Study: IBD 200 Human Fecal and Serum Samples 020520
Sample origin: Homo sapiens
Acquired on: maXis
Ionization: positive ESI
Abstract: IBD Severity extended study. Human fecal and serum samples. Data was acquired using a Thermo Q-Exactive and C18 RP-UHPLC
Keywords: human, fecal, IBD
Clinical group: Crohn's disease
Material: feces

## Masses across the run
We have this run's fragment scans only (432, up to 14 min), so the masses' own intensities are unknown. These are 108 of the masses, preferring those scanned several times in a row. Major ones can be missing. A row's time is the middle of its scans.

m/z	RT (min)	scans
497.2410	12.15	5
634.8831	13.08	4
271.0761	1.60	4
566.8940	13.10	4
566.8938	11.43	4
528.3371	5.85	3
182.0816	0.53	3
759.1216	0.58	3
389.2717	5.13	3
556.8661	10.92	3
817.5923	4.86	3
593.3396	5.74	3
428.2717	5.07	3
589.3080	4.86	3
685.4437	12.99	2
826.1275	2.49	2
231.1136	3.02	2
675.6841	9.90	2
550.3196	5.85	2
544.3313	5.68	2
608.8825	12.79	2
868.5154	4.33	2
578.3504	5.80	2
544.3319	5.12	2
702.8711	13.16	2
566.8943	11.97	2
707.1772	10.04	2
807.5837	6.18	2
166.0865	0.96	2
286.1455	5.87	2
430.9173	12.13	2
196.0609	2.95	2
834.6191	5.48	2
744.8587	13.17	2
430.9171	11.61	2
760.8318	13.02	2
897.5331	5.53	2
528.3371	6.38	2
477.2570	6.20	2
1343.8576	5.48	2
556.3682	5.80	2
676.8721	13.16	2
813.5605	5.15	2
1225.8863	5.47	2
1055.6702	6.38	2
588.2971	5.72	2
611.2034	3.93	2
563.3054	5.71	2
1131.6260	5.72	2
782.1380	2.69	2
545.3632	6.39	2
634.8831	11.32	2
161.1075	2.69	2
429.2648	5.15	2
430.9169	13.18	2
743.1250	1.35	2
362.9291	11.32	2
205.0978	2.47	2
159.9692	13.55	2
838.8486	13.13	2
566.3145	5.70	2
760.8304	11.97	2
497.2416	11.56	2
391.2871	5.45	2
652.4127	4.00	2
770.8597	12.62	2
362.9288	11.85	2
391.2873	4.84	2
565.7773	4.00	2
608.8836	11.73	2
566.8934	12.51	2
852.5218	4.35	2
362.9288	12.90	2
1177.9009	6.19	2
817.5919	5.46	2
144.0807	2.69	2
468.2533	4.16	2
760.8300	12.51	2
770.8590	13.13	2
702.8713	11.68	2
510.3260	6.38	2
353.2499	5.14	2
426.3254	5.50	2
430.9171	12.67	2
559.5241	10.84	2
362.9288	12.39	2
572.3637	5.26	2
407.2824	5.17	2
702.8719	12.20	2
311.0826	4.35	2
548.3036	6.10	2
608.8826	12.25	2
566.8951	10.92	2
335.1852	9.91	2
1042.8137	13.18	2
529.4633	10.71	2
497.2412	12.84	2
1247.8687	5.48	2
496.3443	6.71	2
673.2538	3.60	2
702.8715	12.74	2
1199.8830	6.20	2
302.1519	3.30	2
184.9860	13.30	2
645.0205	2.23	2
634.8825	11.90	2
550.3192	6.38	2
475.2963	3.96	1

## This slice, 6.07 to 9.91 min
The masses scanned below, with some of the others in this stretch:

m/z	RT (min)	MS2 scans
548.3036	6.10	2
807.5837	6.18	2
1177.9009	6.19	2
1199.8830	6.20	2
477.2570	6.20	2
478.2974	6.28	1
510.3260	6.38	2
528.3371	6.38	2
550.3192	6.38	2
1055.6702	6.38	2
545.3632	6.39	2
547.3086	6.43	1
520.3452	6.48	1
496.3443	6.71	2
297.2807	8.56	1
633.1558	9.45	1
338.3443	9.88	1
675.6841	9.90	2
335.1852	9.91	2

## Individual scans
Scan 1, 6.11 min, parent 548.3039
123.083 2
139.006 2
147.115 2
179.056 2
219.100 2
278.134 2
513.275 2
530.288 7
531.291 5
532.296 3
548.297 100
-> Ion formula probably C33H42NO6+. Estimated probability 0.82.
Fragment ions: 147.115 = C11H15+ | 179.056 = C9H9NO3+• | 219.100 = C13H15O3+ | 278.134 = C15H20NO4+ | 530.288 = C33H40NO5+ | 531.291 = C33H41NO5+• | 548.297 = C33H42NO6+ (precursor)
Possible structures for C33H41NO6 [M+H]+ (probability): Prostaglandin E2 p-benzamidophenyl ester, CCCCCC(O)C=CC1C(O)CC(=O)C1CC=CCCCC(=O)Oc1ccc(NC(=O)c2ccccc2)cc1: 16% | something else: 84%

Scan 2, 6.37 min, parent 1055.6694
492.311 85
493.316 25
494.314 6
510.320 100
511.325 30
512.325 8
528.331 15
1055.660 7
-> Ion formula C62H91N2O12+; adduct and structure open. Estimated probability 0.92.
Fragment ions: 492.311 = C24H46NO9+ | 510.320 = C24H48NO10+
Possible structures for C31H45NO6 [2M+H]+ (probability): CC(CCC(=O)Nc1ccc(O)c(C(=O)O)c1)C1CCC2C3CCC4CC(O)CCC4(C)C3CC(O)C12C (in silico): 18% | CC(CCC(=O)Nc1ccc(O)c(C(=O)O)c1)C1CCC2C3C(O)CC4CC(O)CCC4(C)C3CCC12C: 6% | something else: 76%

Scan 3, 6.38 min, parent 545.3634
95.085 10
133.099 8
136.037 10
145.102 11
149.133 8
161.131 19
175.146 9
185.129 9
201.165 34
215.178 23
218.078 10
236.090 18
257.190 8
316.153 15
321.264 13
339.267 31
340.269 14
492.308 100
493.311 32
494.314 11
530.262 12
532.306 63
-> Ion formula probably C31H49N2O6+. Another ion of the same compound would help confirm this. Estimated probability 0.72.
Fragment ions: 95.085 = C7H11+ | 133.099 = C10H13+ | 136.037 = C7H6NO2+ | 161.131 = C12H17+ | 175.146 = C13H19+ | 215.178 = C16H23+ | 218.078 = C12H12NO3+ | 236.090 = C12H14NO4+ | 316.153 = C18H22NO4+ | 321.264 = C20H35NO2+• | 339.267 = C24H35O+ | 492.308 = C31H42NO4+

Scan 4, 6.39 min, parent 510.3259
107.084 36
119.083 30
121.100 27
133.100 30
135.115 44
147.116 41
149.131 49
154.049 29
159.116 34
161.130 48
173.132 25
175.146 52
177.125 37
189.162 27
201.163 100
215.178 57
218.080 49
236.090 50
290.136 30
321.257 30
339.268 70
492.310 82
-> Ion formula probably C31H44NO5+. Estimated probability 0.70.
Fragment ions: 107.084 = C8H11+ | 121.100 = C9H13+ | 133.100 = C10H13+ | 135.115 = C10H15+ | 147.116 = C11H15+ | 149.131 = C11H17+ | 154.049 = C7H8NO3+ | 159.116 = C12H15+ | 161.130 = C12H17+ | 173.132 = C13H17+ | 175.146 = C13H19+ | 177.125 = C12H17O+ | 189.162 = C14H21+ | 215.178 = C16H23+ | 218.080 = C12H12NO3+ | 236.090 = C12H14NO4+ | 290.136 = C16H20NO4+ | 321.257 = C24H33+
Possible structures for C31H45NO6 [M+H-H2O]+ (probability): CC(CCC(=O)Nc1ccc(O)c(C(=O)O)c1)C1CCC2C3CCC4CC(O)CCC4(C)C3CC(O)C12C (in silico): 20% | something else: 80%

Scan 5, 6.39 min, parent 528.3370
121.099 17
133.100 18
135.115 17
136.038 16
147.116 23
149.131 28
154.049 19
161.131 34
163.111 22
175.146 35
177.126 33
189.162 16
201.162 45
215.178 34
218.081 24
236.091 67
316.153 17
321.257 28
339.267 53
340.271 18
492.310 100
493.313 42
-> Ion formula C31H46NO6+; adduct and structure open. Estimated probability 0.94. Likely class: Steroids and steroid derivatives.
Fragment ions: 121.099 = C9H13+ | 133.100 = C10H13+ | 135.115 = C10H15+ | 136.038 = C7H6NO2+ | 147.116 = C11H15+ | 149.131 = C11H17+ | 154.049 = C7H8NO3+ | 161.131 = C12H17+ | 163.111 = C11H15O+ | 175.146 = C13H19+ | 177.126 = C12H17O+ | 189.162 = C14H21+ | 201.162 = C15H21+ | 215.178 = C16H23+ | 236.091 = C12H14NO4+ | 316.153 = C18H22NO4+

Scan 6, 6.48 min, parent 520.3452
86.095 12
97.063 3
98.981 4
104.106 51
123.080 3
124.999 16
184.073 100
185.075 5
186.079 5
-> Lipid: LPC 18:2 (C26H50NO7P, [M+H]+). The chain is known only by its carbons and double bonds.
Fragment ions: 86.095 = C5H12N+ | 104.106 = C5H14NO+ | 124.999 = C2H6O4P+

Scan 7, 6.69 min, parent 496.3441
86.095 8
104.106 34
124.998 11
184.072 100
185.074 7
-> LPC 16:0, C24H50NO7P, [M+H]+; lysophosphatidylcholine by its class-specific fragments. The spectrum gives chain length, not branching or attachment site.
Fragment ions: 86.095 = C5H12N+ | 104.106 = C5H14NO+ | 124.998 = C2H6O4P+ | 184.072 = C5H15NO4P+

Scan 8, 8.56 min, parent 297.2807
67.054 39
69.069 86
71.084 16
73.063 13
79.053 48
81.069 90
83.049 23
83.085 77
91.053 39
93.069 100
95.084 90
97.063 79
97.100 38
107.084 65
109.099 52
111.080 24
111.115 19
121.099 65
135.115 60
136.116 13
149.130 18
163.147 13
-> Ion C19H37O2+, likely [M+H]+ of C19H36O2; structure open. Estimated probability 0.72.
Fragment ions: 67.054 = C5H7+ | 69.069 = C5H9+ | 71.084 = C5H11+ | 73.063 = C4H9O+ | 79.053 = C6H7+ | 81.069 = C6H9+ | 83.049 = C5H7O+ | 83.085 = C6H11+ | 91.053 = C7H7+ | 93.069 = C7H9+ | 95.084 = C7H11+ | 97.063 = C6H9O+ | 97.100 = C7H13+ | 107.084 = C8H11+ | 109.099 = C8H13+ | 111.080 = C7H11O+ | 111.115 = C8H15+ | 121.099 = C9H13+ | 135.115 = C10H15+ | 149.130 = C11H17+ | 163.147 = C12H19+

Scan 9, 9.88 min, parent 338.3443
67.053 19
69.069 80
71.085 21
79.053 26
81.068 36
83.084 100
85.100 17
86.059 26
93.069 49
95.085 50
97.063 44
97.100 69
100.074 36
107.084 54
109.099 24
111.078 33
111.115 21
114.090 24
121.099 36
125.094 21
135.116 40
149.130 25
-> C22H43NO, [M+H]+: FA 22:1 amide or an isomer (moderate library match). Double-bond position and branching are not determined. (fatty acid amide).
Fragment ions: 67.053 = C5H7+ | 69.069 = C5H9+ | 71.085 = C5H11+ | 81.068 = C6H9+ | 83.084 = C6H11+ | 85.100 = C6H13+ | 86.059 = C4H8NO+ | 93.069 = C7H9+ | 95.085 = C7H11+ | 97.063 = C6H9O+ | 97.100 = C7H13+ | 100.074 = C5H10NO+ | 107.084 = C8H11+ | 109.099 = C8H13+ | 111.078 = C7H11O+ | 111.115 = C8H15+ | 114.090 = C6H12NO+ | 121.099 = C9H13+ | 125.094 = C8H13O+ | 135.116 = C10H15+ | 149.130 = C11H17+

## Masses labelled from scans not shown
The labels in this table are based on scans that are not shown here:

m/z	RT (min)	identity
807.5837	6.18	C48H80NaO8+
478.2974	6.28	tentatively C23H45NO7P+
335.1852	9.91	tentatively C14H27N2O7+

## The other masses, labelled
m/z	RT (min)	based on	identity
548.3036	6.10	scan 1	tentatively C33H42NO6+
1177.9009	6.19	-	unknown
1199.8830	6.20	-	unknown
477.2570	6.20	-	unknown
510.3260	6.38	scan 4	tentatively C31H44NO5+
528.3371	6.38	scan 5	C31H46NO6+
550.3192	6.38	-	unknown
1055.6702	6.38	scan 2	C62H91N2O12+
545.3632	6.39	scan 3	tentatively C31H49N2O6+
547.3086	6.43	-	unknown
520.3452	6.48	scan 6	LPC 18:2, C26H50NO7P [M+H]+
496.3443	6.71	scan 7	LPC 16:0, C24H50NO7P [M+H]+
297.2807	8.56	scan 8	probably C19H36O2 [M+H]+
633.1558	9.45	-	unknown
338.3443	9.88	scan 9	tentatively FA 22:1 amide or an isomer, C22H43NO [M+H]+, usually a lab contaminant
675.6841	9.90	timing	probably [2M+H]+ of the molecule that gives 338.3443 (tentatively FA 22:1 amide or an isomer), usually a lab contaminant

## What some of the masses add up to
- At 9.88 min, 2 masses probably come from one molecule, tentatively FA 22:1 amide or an isomer (C22H43NO), usually a lab contaminant: 338.3443 [M+H]+ and 675.6841 [2M+H]+.